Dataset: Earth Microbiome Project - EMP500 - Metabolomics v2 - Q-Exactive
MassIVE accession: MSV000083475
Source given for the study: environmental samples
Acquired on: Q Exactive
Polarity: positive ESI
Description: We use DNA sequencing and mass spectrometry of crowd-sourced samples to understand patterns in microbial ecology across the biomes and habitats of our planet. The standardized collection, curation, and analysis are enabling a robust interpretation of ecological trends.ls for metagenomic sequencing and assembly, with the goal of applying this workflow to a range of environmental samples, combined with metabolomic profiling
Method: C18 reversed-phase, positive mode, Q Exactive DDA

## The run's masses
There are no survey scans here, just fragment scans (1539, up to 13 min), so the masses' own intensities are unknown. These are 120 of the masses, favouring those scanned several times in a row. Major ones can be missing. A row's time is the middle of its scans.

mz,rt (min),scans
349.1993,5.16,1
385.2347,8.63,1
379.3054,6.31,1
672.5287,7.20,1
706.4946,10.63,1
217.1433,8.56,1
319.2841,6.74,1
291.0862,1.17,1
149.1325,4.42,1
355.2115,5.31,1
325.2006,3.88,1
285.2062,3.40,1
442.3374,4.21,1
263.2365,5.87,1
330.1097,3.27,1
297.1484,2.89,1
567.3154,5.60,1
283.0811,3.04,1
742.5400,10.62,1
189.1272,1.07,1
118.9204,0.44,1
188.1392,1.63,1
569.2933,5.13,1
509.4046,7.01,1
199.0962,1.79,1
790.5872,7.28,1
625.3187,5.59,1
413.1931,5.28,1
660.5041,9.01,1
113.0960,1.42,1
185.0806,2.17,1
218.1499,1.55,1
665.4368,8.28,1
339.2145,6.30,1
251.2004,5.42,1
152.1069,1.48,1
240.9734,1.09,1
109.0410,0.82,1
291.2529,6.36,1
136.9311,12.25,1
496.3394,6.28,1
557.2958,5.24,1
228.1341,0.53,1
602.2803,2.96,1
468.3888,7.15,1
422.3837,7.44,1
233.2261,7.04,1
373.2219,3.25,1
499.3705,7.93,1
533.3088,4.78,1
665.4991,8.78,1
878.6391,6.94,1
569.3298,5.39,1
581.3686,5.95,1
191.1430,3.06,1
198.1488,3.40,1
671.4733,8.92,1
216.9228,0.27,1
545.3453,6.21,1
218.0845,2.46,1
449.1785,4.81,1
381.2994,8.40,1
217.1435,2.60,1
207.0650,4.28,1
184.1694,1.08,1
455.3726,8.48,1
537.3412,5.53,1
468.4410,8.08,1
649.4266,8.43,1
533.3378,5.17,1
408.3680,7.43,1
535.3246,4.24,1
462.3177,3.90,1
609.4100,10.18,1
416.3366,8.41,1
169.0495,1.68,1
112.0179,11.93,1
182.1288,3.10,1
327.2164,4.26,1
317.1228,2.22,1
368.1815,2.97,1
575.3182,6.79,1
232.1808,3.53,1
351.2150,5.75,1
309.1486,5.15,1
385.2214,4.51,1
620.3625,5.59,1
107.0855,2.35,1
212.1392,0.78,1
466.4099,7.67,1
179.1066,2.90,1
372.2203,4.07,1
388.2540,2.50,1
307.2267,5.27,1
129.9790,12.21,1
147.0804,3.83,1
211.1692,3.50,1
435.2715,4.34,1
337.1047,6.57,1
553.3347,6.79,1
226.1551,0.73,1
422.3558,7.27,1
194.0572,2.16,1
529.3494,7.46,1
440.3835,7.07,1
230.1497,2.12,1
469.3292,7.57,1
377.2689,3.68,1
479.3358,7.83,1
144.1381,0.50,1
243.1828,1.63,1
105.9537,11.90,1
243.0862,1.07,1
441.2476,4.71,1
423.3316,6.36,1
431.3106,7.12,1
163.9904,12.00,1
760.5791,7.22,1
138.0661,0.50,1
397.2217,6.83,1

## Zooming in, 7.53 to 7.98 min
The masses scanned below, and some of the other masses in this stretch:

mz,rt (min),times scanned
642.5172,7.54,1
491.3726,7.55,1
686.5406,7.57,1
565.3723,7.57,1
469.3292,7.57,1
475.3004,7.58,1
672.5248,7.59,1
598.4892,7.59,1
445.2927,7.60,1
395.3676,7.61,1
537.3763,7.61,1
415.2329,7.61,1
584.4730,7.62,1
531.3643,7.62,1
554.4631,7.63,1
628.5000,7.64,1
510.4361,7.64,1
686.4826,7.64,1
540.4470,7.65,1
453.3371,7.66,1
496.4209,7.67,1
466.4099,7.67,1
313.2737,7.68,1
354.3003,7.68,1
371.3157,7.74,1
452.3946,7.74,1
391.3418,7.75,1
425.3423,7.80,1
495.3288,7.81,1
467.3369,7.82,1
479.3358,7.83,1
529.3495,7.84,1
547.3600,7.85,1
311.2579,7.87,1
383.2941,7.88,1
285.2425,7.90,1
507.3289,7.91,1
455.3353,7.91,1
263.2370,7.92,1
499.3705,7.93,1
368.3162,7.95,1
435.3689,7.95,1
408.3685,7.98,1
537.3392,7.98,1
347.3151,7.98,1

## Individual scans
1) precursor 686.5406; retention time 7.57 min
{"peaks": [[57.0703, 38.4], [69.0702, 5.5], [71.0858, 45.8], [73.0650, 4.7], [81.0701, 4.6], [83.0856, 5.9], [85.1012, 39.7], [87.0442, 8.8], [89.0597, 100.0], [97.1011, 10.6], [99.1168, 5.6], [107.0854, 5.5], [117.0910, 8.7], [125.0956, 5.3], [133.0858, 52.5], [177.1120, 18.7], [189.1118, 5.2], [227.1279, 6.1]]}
Tentatively CCCCCCCCCCCCCCCOCCOCCOCCOCCOCCOCCOCCOCCOCCOCCO or a related isomer (C35H72O11, [M+NH4]+). Class: Organooxygen compounds.
Chance of each structure for C35H72O11 [M+NH4]+: CCCCCCCCCCCCCCCOCCOCCOCCOCCOCCOCCOCCOCCOCCOCCO 0.31; none of these 0.69
Peaks: 227.1279: C12H19O4+; 189.1118: C9H17O4+; 177.1120: C8H17O4+; 133.0858: C6H13O3+; 125.0956: C8H13O+; 117.0910: C6H13O2+; 107.0854: C8H11+; 99.1168: C7H15+; 97.1011: C7H13+; 89.0597: C4H9O2+; 87.0442: C4H7O2+; 85.1012: C6H13+; 83.0856: C6H11+; 81.0701: C6H9+; 73.0650: C4H9O+; 71.0858: C5H11+; 69.0702: C5H9+; 57.0703: C4H9+

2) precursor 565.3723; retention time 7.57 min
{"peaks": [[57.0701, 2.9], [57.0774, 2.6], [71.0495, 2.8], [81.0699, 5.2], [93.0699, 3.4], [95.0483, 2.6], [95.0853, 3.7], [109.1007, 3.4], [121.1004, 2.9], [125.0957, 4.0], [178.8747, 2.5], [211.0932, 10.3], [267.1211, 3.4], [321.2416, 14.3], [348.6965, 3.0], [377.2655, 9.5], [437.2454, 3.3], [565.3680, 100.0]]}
By mass alone: 125.0957 C8H13O+, 109.1007 C8H13+, 95.0853 C7H11+, 93.0699 C7H9+, 81.0699 C6H9+, 71.0495 C4H7O+, 57.0701 C4H9+. No confident formula. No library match.

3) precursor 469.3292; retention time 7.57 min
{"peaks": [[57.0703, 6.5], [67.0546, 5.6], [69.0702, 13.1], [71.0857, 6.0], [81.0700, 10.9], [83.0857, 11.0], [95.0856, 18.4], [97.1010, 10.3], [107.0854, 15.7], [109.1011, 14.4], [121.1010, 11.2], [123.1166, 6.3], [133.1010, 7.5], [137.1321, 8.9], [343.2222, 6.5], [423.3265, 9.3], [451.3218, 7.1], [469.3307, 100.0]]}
The ion is best explained as C30H45O4+.
Peaks: 469.3307: precursor; 451.3218: C30H43O3+ loss of H2O; 423.3265: C29H43O2+ loss of CH2O2; 137.1321: C10H17+; 133.1010: C10H13+; 123.1166: C9H15+; 121.1010: C9H13+; 109.1011: C8H13+; 107.0854: C8H11+; 97.1010: C7H13+; 95.0856: C7H11+; 83.0857: C6H11+; 81.0700: C6H9+; 71.0857: C5H11+; 69.0702: C5H9+; 67.0546: C5H7+; 57.0703: C4H9+

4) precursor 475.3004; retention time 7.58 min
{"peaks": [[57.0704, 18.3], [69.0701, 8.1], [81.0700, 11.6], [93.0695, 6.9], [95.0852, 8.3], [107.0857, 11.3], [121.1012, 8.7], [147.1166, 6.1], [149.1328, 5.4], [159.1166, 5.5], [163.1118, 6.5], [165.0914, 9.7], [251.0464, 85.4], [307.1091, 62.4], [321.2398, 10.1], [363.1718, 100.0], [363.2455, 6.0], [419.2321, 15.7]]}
By mass alone: 165.0914 C10H13O2+, 163.1118 C11H15O+, 159.1166 C12H15+, 149.1328 C11H17+, 147.1166 C11H15+, 121.1012 C9H13+, 107.0857 C8H11+, 95.0852 C7H11+, 93.0695 C7H9+, 81.0700 C6H9+, 69.0701 C5H9+. No confident formula. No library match.

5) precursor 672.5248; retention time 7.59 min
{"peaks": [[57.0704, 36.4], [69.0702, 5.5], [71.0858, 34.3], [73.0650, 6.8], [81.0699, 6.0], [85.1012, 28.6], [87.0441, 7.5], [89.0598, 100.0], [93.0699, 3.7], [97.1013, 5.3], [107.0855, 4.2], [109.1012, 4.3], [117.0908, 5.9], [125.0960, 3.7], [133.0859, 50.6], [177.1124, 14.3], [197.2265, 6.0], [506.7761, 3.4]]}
Tentatively CCCCCCCCCCCCCCOCCOCCOCCOCCOCCOCCOCCOCCOCCOCCO or a related isomer (C34H70O11, [M+NH4]+). Class: Organooxygen compounds.
Peaks: 197.2265: C14H29+; 177.1124: C8H17O4+; 133.0859: C6H13O3+; 117.0908: C6H13O2+; 109.1012: C8H13+; 107.0855: C8H11+; 97.1013: C7H13+; 89.0598: C4H9O2+; 87.0441: C4H7O2+; 85.1012: C6H13+; 81.0699: C6H9+; 73.0650: C4H9O+; 71.0858: C5H11+; 69.0702: C5H9+; 57.0704: C4H9+

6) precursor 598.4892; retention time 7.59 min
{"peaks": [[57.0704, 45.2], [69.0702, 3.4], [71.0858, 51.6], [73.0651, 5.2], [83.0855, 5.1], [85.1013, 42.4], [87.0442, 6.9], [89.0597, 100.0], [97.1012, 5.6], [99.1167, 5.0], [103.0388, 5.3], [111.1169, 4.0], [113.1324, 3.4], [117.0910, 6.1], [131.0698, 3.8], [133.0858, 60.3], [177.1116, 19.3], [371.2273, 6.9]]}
Likely formula C31H64O9 ([M+NH4]+, ion C31H68NO9+).
Peaks: 371.2273: C16H35O9+; 117.0910: C6H13O2+; 111.1169: C8H15+; 103.0388: C4H7O3+; 99.1167: C7H15+; 97.1012: C7H13+; 87.0442: C4H7O2+; 85.1013: C6H13+; 83.0855: C6H11+; 73.0651: C4H9O+; 71.0858: C5H11+; 57.0704: C4H9+

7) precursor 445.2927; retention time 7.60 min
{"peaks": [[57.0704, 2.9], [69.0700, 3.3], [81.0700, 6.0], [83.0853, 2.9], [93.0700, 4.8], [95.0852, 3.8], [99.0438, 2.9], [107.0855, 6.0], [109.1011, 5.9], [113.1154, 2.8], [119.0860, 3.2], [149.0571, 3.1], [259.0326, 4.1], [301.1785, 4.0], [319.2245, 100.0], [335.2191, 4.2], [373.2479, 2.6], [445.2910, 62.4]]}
Tentative composition C25H42NaO5+.
Peaks: 445.2910: precursor; 335.2191: C18H32NaO4+; 319.2245: C18H32NaO3+; 109.1011: C8H13+; 107.0855: C8H11+; 93.0700: C7H9+; 81.0700: C6H9+

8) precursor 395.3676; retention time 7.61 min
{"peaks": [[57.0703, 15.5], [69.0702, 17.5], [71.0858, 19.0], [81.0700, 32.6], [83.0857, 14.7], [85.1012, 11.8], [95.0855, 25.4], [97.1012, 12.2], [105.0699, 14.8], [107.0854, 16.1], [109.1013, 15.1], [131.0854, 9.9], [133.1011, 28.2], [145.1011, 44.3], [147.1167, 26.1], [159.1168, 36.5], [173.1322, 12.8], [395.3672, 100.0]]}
Likely formula C29H50O2 ([M+H-2H2O]+, ion C29H47+). Class: Steroids and steroid derivatives.
Peaks: 395.3672: precursor; 173.1322: C13H17+; 159.1168: C12H15+; 147.1167: C11H15+; 145.1011: C11H13+; 133.1011: C10H13+; 131.0854: C10H11+; 109.1013: C8H13+; 107.0854: C8H11+; 105.0699: C8H9+; 97.1012: C7H13+; 95.0855: C7H11+; 85.1012: C6H13+; 83.0857: C6H11+; 81.0700: C6H9+; 71.0858: C5H11+; 69.0702: C5H9+; 57.0703: C4H9+

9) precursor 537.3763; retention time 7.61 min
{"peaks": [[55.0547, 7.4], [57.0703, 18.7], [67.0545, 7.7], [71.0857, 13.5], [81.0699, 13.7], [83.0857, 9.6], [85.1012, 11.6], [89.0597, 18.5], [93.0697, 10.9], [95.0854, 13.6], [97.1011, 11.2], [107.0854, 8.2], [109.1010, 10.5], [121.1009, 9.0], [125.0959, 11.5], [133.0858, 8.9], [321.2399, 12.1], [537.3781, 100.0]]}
By mass alone: 133.0858 C6H13O3+, 125.0959 C8H13O+, 121.1009 C9H13+, 109.1010 C8H13+, 107.0854 C8H11+, 97.1011 C7H13+, 95.0854 C7H11+, 93.0697 C7H9+, 89.0597 C4H9O2+, 85.1012 C6H13+, 83.0857 C6H11+, 81.0699 C6H9+, 71.0857 C5H11+, 67.0545 C5H7+, 57.0703 C4H9+, 55.0547 C4H7+. Often a marker: 133.0858 (polyethylene glycol unit), 89.0597 (polyethylene glycol unit); isomers are possible. Formula candidates: C29H54NaO7+, score 0.14. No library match.

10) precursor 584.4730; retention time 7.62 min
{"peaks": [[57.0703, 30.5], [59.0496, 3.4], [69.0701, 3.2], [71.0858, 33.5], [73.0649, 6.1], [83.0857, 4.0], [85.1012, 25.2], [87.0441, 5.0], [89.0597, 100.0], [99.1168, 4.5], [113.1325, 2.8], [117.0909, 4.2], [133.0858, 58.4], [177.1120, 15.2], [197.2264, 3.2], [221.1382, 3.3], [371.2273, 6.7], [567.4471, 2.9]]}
Tentatively CCCCCCCCCCCCCCOCCOCCOCCOCCOCCOCCOCCOCCO or a related isomer (C30H62O9, [M+NH4]+). Class: Organooxygen compounds.
Peaks: 371.2273: C16H35O9+; 177.1120: C8H17O4+; 133.0858: C6H13O3+; 117.0909: C6H13O2+; 99.1168: C7H15+; 89.0597: C4H9O2+; 87.0441: C4H7O2+; 85.1012: C6H13+; 83.0857: C6H11+; 73.0649: C4H9O+; 71.0858: C5H11+; 57.0703: C4H9+

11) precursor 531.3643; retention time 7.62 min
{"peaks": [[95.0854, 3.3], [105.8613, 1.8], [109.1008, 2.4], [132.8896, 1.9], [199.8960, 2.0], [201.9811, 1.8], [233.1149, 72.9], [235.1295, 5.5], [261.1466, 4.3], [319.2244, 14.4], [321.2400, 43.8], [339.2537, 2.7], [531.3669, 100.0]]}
Tentative composition C27H56KO7+. This ion alone may not settle the call.

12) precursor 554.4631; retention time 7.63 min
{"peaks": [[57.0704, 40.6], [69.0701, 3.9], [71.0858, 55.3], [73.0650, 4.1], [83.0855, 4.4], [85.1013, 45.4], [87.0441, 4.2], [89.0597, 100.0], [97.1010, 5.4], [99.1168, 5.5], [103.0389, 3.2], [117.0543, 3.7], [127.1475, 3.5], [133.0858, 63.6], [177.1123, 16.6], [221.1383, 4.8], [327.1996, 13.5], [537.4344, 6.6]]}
Likely formula C29H60O8 ([M+NH4]+, ion C29H64NO8+). Class: Organooxygen compounds.
Peaks: 537.4344: C29H61O8+ loss of NH3; 99.1168: C7H15+; 97.1010: C7H13+; 87.0441: C4H7O2+; 85.1013: C6H13+; 83.0855: C6H11+; 73.0650: C4H9O+; 71.0858: C5H11+; 57.0704: C4H9+

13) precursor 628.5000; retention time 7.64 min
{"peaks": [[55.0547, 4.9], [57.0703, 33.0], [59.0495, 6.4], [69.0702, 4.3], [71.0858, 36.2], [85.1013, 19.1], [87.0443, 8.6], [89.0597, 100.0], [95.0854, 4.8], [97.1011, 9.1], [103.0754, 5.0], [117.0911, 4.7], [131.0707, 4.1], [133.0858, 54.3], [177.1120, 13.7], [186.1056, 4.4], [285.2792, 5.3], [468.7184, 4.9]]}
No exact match. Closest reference: Polidocanol, CCCCCCCCCCCCOCCOCCOCCOCCOCCOCCOCCOCCOCCO ([M+NH4]+ 600.4681), shifted by +28.0313 (+C2H4). So [M+NH4]+ of C32H66O10. Suggests C2H4 more (chain two carbons longer, or two methyls). The formula is firmer than the structure.
Peaks: 285.2792: C18H37O2+; 177.1120: C8H17O4+; 133.0858: C6H13O3+; 131.0707: C6H11O3+; 117.0911: C6H13O2+; 97.1011: C7H13+; 89.0597: C4H9O2+; 87.0443: C4H7O2+; 85.1013: C6H13+; 71.0858: C5H11+; 69.0702: C5H9+; 57.0703: C4H9+; 55.0547: C4H7+

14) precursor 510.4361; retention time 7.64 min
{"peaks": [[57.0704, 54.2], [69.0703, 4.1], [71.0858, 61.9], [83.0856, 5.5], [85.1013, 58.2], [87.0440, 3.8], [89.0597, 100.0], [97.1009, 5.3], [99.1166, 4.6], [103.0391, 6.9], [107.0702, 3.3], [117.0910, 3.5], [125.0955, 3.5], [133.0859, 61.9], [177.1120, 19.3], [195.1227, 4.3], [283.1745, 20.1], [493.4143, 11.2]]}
Tentatively CCCCCCCCCCCCCCCOCCOCCOCCOCCOCCOCCO or a related isomer (C27H56O7, [M+NH4]+). Class: Organooxygen compounds.
Chance of each structure for C27H56O7 [M+NH4]+: CCCCCCCCCCCCCCCOCCOCCOCCOCCOCCOCCO 0.36; CCCCCCCCCCCCOCCOCCOCCOCCOCCOCCOC(C)C 0.05; none of these 0.59
Peaks: 283.1745: C12H27O7+; 195.1227: C8H19O5+; 103.0391: C4H7O3+; 99.1166: C7H15+; 97.1009: C7H13+; 85.1013: C6H13+; 83.0856: C6H11+; 71.0858: C5H11+; 69.0703: C5H9+; 57.0704: C4H9+

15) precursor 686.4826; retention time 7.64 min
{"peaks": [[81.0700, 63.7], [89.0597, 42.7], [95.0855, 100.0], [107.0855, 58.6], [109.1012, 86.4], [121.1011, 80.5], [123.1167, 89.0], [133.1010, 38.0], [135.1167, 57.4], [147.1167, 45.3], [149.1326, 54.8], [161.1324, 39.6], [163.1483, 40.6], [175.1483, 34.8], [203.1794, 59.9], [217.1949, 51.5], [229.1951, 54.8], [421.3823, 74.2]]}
Formula candidates: C37H68NO10+, score 0.51. Top candidate: [M+NH4]+ of C37H64O10. Assuming C37H68NO10+: peaks explained: 229.1951 C17H25+, 217.1949 C16H25+, 203.1794 C15H23+, 175.1483 C13H19+, 163.1483 C12H19+, 161.1324 C12H17+, 149.1326 C11H17+, 147.1167 C11H15+, 135.1167 C10H15+, 133.1010 C10H13+, 123.1167 C9H15+, 121.1011 C9H13+, 109.1012 C8H13+, 107.0855 C8H11+, 95.0855 C7H11+, 81.0700 C6H9+. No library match.

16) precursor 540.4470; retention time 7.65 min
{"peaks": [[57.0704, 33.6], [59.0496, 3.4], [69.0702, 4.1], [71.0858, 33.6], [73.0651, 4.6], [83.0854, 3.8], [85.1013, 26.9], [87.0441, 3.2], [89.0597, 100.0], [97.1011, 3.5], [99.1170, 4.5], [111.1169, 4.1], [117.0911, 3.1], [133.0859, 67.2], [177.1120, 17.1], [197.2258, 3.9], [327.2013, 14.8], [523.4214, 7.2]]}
Likely formula C28H58O8 ([M+NH4]+, ion C28H62NO8+). Class: Organooxygen compounds.
Chance of each structure for C28H58O8 [M+NH4]+: CCCCCCCCCCCCCCOCCOCCOCCOCCOCCOCCOCCO 0.48; none of these 0.52
Peaks: 523.4214: C28H59O8+ loss of NH3; 327.2013: C14H31O8+; 111.1169: C8H15+; 99.1170: C7H15+; 85.1013: C6H13+; 73.0651: C4H9O+; 71.0858: C5H11+; 69.0702: C5H9+; 57.0704: C4H9+

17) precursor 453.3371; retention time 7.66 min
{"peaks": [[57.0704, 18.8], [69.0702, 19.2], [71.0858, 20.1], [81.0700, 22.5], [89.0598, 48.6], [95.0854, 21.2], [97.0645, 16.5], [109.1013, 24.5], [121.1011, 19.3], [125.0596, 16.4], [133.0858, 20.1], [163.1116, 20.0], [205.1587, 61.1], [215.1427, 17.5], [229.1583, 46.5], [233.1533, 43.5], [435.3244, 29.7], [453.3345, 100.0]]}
The ion is C30H45O3+.
Peaks: 453.3345: precursor; 435.3244: C30H43O2+ loss of H2O; 233.1533: C15H21O2+; 229.1583: C16H21O+; 215.1427: C15H19O+; 205.1587: C14H21O+; 163.1116: C11H15O+; 125.0596: C7H9O2+; 121.1011: C9H13+; 109.1013: C8H13+; 97.0645: C6H9O+; 95.0854: C7H11+; 81.0700: C6H9+; 71.0858: C5H11+; 69.0702: C5H9+; 57.0704: C4H9+

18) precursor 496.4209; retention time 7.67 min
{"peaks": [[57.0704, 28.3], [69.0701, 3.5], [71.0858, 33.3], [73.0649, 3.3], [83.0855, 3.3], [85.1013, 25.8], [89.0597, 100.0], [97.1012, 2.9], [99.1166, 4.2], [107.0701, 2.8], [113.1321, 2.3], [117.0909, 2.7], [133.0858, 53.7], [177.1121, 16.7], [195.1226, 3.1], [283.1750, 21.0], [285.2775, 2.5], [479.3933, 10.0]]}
Tentatively 3,6,9,12,15,18-Hexaoxadotriacontan-1-ol, CCCCCCCCCCCCCCOCCOCCOCCOCCOCCOCCO or a related isomer (C26H54O7, [M+NH4]+). Class: Organooxygen compounds.
Peaks: 479.3933: C26H55O7+ loss of NH3; 283.1750: C12H27O7+; 99.1166: C7H15+; 85.1013: C6H13+; 71.0858: C5H11+; 57.0704: C4H9+

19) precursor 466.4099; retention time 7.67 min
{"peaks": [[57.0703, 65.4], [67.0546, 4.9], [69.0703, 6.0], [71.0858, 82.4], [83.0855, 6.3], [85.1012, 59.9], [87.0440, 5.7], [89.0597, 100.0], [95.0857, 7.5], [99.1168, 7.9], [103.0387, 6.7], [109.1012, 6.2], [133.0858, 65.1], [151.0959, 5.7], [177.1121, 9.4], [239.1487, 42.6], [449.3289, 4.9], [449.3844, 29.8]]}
Likely formula C25H52O6 ([M+NH4]+, ion C25H56NO6+). Class: Organooxygen compounds.
Chance of each structure for C25H52O6 [M+NH4]+: CCCCCCCCCCCCCCCOCCOCCOCCOCCOCCO 0.55; none of these 0.45
Peaks: 449.3844: C25H53O6+ loss of NH3; 239.1487: C10H23O6+; 151.0959: C6H15O4+; 109.1012: C8H13+; 103.0387: C4H7O3+; 99.1168: C7H15+; 95.0857: C7H11+; 87.0440: C4H7O2+; 85.1012: C6H13+; 83.0855: C6H11+; 71.0858: C5H11+; 69.0703: C5H9+; 67.0546: C5H7+; 57.0703: C4H9+

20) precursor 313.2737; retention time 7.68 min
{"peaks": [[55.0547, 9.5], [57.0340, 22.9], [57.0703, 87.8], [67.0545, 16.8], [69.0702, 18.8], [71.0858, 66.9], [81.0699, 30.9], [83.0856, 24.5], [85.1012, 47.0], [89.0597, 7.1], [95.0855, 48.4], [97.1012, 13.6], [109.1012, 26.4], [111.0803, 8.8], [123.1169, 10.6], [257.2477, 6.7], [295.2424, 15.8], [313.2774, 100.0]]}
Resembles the [M+H-H2O]+ spectrum of MG 12:0 (m/z 257.2111); the precursor differs by +C4H8. That gives C19H37O3+. Most simply C4H8 more (longer chain), position undetermined.
Peaks: 313.2774: precursor; 257.2477: C16H33O2+ loss of C3H4O; 123.1169: C9H15+; 109.1012: C8H13+; 97.1012: C7H13+; 95.0855: C7H11+; 85.1012: C6H13+; 83.0856: C6H11+; 81.0699: C6H9+; 71.0858: C5H11+; 69.0702: C5H9+; 67.0545: C5H7+; 57.0703: C4H9+; 57.0340: C3H5O+; 55.0547: C4H7+

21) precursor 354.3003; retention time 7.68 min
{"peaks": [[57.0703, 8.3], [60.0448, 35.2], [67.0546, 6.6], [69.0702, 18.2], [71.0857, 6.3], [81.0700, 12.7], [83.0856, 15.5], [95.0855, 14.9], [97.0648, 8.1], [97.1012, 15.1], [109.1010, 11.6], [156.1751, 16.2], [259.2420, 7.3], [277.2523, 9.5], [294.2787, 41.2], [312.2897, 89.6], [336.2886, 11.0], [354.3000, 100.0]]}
The ion is C21H40NO3+.
Peaks: 354.3000: precursor; 336.2886: C21H38NO2+ loss of H2O; 312.2897: C19H38NO2+ loss of C2H2O; 294.2787: C19H36NO+ loss of C2H4O2; 277.2523: C19H33O+ loss of C2H7NO2; 259.2420: C19H31+; 156.1751: C10H22N+; 109.1010: C8H13+; 97.1012: C7H13+; 97.0648: C6H9O+; 95.0855: C7H11+; 83.0856: C6H11+; 81.0700: C6H9+; 71.0857: C5H11+; 69.0702: C5H9+; 67.0546: C5H7+; 60.0448: C2H6NO+; 57.0703: C4H9+

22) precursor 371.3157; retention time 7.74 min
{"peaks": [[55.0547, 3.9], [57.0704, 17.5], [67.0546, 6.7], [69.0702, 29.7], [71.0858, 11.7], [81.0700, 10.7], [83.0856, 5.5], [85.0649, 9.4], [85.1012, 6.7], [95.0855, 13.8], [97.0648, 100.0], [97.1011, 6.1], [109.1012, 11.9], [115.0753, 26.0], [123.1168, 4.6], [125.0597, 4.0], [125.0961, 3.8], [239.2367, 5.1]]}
Likely formula C22H42O4 ([M+H]+, ion C22H43O4+). Class: Fatty Acyls.
Peaks: 239.2367: C16H31O+; 123.1168: C9H15+; 115.0753: C6H11O2+; 109.1012: C8H13+; 97.1011: C7H13+; 97.0648: C6H9O+; 95.0855: C7H11+; 85.1012: C6H13+; 85.0649: C5H9O+; 83.0856: C6H11+; 81.0700: C6H9+; 71.0858: C5H11+; 69.0702: C5H9+; 67.0546: C5H7+; 57.0704: C4H9+

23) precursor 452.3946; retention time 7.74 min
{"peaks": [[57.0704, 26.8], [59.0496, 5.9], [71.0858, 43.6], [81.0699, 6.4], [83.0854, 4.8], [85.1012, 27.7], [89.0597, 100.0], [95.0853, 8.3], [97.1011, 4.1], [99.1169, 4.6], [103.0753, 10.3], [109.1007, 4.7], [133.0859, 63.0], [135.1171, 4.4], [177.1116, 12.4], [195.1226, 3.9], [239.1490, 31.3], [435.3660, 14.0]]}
Tentatively CCCCCCCCCCCCCCOCCOCCOCCOCCOCCO or a related isomer (C24H50O6, [M+NH4]+).
Peaks: 239.1490: C10H23O6+; 135.1171: C10H15+; 109.1007: C8H13+; 103.0753: C5H11O2+; 99.1169: C7H15+; 97.1011: C7H13+; 95.0853: C7H11+; 85.1012: C6H13+; 83.0854: C6H11+; 81.0699: C6H9+; 71.0858: C5H11+; 59.0496: C3H7O+; 57.0704: C4H9+

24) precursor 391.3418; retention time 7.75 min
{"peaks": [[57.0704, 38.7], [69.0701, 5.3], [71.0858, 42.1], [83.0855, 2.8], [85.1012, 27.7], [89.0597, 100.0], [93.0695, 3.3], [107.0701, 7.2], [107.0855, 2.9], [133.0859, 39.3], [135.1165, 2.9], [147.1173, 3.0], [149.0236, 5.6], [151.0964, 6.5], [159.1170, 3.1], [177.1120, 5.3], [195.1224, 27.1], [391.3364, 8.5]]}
Tentatively 2-[2-[2-(2-tetradecoxyethoxy)ethoxy]ethoxy]ethanol, CCCCCCCCCCCCCCOCCOCCOCCOCCO or a related isomer (C22H46O5, [M+H]+). Class: Organooxygen compounds.
Peaks: 195.1224: C8H19O5+; 151.0964: C6H15O4+; 107.0701: C4H11O3+; 85.1012: C6H13+; 71.0858: C5H11+; 69.0701: C5H9+; 57.0704: C4H9+

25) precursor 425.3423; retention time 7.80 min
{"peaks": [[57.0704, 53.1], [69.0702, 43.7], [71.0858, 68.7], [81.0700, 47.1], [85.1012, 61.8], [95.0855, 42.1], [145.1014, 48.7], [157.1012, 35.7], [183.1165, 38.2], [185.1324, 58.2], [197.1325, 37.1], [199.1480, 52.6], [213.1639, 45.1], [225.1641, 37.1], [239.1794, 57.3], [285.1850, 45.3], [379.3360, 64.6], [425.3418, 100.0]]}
The ion is C29H45O2+.
Peaks: 425.3418: precursor; 379.3360: C28H43+ loss of CH2O2; 285.1850: C19H25O2+; 239.1794: C18H23+; 225.1641: C17H21+; 213.1639: C16H21+; 199.1480: C15H19+; 197.1325: C15H17+; 185.1324: C14H17+; 183.1165: C14H15+; 157.1012: C12H13+; 145.1014: C11H13+; 95.0855: C7H11+; 85.1012: C6H13+; 81.0700: C6H9+; 71.0858: C5H11+; 69.0702: C5H9+; 57.0704: C4H9+

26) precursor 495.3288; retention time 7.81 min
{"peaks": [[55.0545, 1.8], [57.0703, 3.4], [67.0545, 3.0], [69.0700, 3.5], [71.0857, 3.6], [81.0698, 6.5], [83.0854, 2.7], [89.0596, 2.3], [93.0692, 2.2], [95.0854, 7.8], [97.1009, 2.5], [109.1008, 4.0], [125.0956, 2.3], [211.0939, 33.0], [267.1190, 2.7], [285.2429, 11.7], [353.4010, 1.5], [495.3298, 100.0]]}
By mass alone: 125.0956 C8H13O+, 109.1008 C8H13+, 97.1009 C7H13+, 95.0854 C7H11+, 89.0596 C4H9O2+, 83.0854 C6H11+, 81.0698 C6H9+, 71.0857 C5H11+, 69.0700 C5H9+, 67.0545 C5H7+, 57.0703 C4H9+, 55.0545 C4H7+. Formula candidates: C26H48NaO7+, score 0.20. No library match.

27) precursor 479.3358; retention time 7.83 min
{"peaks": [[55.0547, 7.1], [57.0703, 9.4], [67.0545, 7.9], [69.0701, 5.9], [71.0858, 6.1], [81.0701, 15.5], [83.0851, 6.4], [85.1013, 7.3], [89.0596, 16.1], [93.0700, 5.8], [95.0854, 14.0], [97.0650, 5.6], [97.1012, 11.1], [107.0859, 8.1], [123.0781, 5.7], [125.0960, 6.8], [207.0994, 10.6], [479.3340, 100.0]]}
Tentative composition C26H48NaO6+.
Peaks: 479.3340: precursor; 207.0994: C10H16NaO3+; 125.0960: C8H13O+; 123.0781: C6H12NaO+; 107.0859: C8H11+; 97.1012: C7H13+; 97.0650: C6H9O+; 95.0854: C7H11+; 93.0700: C7H9+; 85.1013: C6H13+; 83.0851: C6H11+; 81.0701: C6H9+; 71.0858: C5H11+; 69.0701: C5H9+; 67.0545: C5H7+; 57.0703: C4H9+; 55.0547: C4H7+

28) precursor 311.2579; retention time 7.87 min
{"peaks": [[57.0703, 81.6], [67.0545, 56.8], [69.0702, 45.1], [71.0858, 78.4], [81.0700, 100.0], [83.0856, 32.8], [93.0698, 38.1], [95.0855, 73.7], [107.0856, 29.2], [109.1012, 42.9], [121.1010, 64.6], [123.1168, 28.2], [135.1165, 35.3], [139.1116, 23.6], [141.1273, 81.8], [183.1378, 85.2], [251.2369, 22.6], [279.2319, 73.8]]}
The ion is C19H35O3+.
Peaks: 279.2319: C18H31O2+ loss of CH4O; 251.2369: C17H31O+ loss of C2H4O2; 183.1378: C11H19O2+; 141.1273: C9H17O+; 139.1116: C9H15O+; 135.1165: C10H15+; 123.1168: C9H15+; 121.1010: C9H13+; 109.1012: C8H13+; 107.0856: C8H11+; 95.0855: C7H11+; 93.0698: C7H9+; 83.0856: C6H11+; 81.0700: C6H9+; 71.0858: C5H11+; 69.0702: C5H9+; 67.0545: C5H7+; 57.0703: C4H9+

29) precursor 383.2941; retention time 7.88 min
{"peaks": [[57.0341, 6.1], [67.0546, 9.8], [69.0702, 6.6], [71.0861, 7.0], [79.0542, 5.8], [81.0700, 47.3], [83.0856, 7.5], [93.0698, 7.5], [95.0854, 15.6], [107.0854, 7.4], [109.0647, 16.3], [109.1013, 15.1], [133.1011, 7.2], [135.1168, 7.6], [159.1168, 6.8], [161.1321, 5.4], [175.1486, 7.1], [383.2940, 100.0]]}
The ion is C26H39O2+.
Peaks: 383.2940: precursor; 175.1486: C13H19+; 161.1321: C12H17+; 159.1168: C12H15+; 135.1168: C10H15+; 133.1011: C10H13+; 109.1013: C8H13+; 109.0647: C7H9O+; 107.0854: C8H11+; 95.0854: C7H11+; 93.0698: C7H9+; 83.0856: C6H11+; 81.0700: C6H9+; 79.0542: C6H7+; 71.0861: C5H11+; 69.0702: C5H9+; 67.0546: C5H7+; 57.0341: C3H5O+

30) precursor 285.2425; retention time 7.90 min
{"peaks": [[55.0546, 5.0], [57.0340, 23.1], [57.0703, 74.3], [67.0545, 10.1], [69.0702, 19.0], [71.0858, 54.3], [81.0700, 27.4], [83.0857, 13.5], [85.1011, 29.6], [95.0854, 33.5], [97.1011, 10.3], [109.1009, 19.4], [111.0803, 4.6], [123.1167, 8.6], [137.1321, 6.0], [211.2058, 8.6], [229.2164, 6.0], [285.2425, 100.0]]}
MG 14:0, C17H34O4, [M+H-H2O]+ (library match).
Peaks: 285.2425: precursor; 229.2164: C14H29O2+ loss of C3H4O; 211.2058: C14H27O+ loss of C3H6O2; 137.1321: C10H17+; 123.1167: C9H15+; 111.0803: C7H11O+; 109.1009: C8H13+; 97.1011: C7H13+; 95.0854: C7H11+; 85.1011: C6H13+; 83.0857: C6H11+; 81.0700: C6H9+; 71.0858: C5H11+; 69.0702: C5H9+; 67.0545: C5H7+; 57.0703: C4H9+; 57.0340: C3H5O+; 55.0546: C4H7+

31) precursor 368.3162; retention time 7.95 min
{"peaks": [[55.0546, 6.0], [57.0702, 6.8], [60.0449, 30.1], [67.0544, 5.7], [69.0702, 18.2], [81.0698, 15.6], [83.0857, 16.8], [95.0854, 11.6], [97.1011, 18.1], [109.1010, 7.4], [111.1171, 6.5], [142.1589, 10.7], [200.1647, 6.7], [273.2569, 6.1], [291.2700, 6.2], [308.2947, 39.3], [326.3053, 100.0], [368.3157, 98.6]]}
The ion is C22H42NO3+.
Peaks: 368.3157: precursor; 326.3053: C20H40NO2+ loss of C2H2O; 308.2947: C20H38NO+ loss of C2H4O2; 273.2569: C20H33+; 200.1647: C11H22NO2+; 142.1589: C9H20N+; 111.1171: C8H15+; 109.1010: C8H13+; 97.1011: C7H13+; 95.0854: C7H11+; 83.0857: C6H11+; 81.0698: C6H9+; 69.0702: C5H9+; 67.0544: C5H7+; 60.0449: C2H6NO+; 57.0702: C4H9+; 55.0546: C4H7+

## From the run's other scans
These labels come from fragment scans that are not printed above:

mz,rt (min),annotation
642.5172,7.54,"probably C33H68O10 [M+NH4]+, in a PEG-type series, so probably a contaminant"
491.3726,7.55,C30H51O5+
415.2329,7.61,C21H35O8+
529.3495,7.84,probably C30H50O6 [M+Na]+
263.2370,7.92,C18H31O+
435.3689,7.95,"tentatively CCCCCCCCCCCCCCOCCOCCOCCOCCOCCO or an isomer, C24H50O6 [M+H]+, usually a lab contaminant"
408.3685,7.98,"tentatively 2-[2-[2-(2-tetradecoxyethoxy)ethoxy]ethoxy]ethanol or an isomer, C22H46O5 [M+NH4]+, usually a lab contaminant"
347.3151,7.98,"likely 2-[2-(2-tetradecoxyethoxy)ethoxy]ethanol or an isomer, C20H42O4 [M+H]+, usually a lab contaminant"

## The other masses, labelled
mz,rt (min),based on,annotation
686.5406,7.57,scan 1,"tentatively CCCCCCCCCCCCCCCOCCOCCOCCOCCOCCOCCOCCOCCOCCOCCO or an isomer, C35H72O11 [M+NH4]+, usually a lab contaminant"
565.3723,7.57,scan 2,unknown
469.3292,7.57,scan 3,C30H45O4+
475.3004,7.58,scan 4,unknown
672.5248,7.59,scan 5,"tentatively CCCCCCCCCCCCCCOCCOCCOCCOCCOCCOCCOCCOCCOCCOCCO or an isomer, C34H70O11 [M+NH4]+, usually a lab contaminant"
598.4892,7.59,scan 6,"probably C31H64O9 [M+NH4]+, in a PEG-type series, so probably a contaminant"
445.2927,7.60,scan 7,tentatively C25H42NaO5+
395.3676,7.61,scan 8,probably C29H50O2 [M+H-2H2O]+
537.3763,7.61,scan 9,unknown
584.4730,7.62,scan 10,"tentatively CCCCCCCCCCCCCCOCCOCCOCCOCCOCCOCCOCCOCCO or an isomer, C30H62O9 [M+NH4]+, usually a lab contaminant"
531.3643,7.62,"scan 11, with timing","probably [M+K]+ of the molecule that gives 510.4361 (tentatively CCCCCCCCCCCCCCCOCCOCCOCCOCCOCCOCCO or an isomer), usually a lab contaminant"
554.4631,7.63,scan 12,"probably C29H60O8 [M+NH4]+, in a PEG-type series, so probably a contaminant"
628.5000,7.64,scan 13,"probably C32H66O10 [M+NH4]+, in a PEG-type series, so probably a contaminant"
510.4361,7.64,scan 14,"tentatively CCCCCCCCCCCCCCCOCCOCCOCCOCCOCCOCCO or an isomer, C27H56O7 [M+NH4]+, usually a lab contaminant"
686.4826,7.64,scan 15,unknown
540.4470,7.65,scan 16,"probably C28H58O8 [M+NH4]+, in a PEG-type series, so probably a contaminant"
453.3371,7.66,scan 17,C30H45O3+
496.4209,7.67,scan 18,"tentatively 3,6,9,12,15,18-Hexaoxadotriacontan-1-ol or an isomer, C26H54O7 [M+NH4]+, usually a lab contaminant"
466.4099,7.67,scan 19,"probably C25H52O6 [M+NH4]+, in a PEG-type series, so probably a contaminant"
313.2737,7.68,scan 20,C19H37O3+
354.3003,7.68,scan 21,C21H40NO3+
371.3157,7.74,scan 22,probably C22H42O4 [M+H]+
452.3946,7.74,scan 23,"tentatively CCCCCCCCCCCCCCOCCOCCOCCOCCOCCO or an isomer, C24H50O6 [M+NH4]+, usually a lab contaminant"
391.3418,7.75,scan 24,"tentatively 2-[2-[2-(2-tetradecoxyethoxy)ethoxy]ethoxy]ethanol or an isomer, C22H46O5 [M+H]+, usually a lab contaminant"
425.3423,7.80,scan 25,C29H45O2+
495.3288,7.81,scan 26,unknown
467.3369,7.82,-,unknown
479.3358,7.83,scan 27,tentatively C26H48NaO6+
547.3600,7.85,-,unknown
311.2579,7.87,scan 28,C19H35O3+
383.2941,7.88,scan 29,C26H39O2+
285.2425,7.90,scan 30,"putatively MG 14:0, C17H34O4 [M+H-H2O]+"
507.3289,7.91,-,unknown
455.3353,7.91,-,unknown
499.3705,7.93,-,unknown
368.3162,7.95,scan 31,C22H42NO3+
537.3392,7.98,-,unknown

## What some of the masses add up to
- At 7.64 min, 2 masses probably come from one molecule, tentatively CCCCCCCCCCCCCCCOCCOCCOCCOCCOCCOCCO or an isomer (C27H56O7), usually a lab contaminant: 510.4361 [M+NH4]+ and 531.3643 [M+K]+.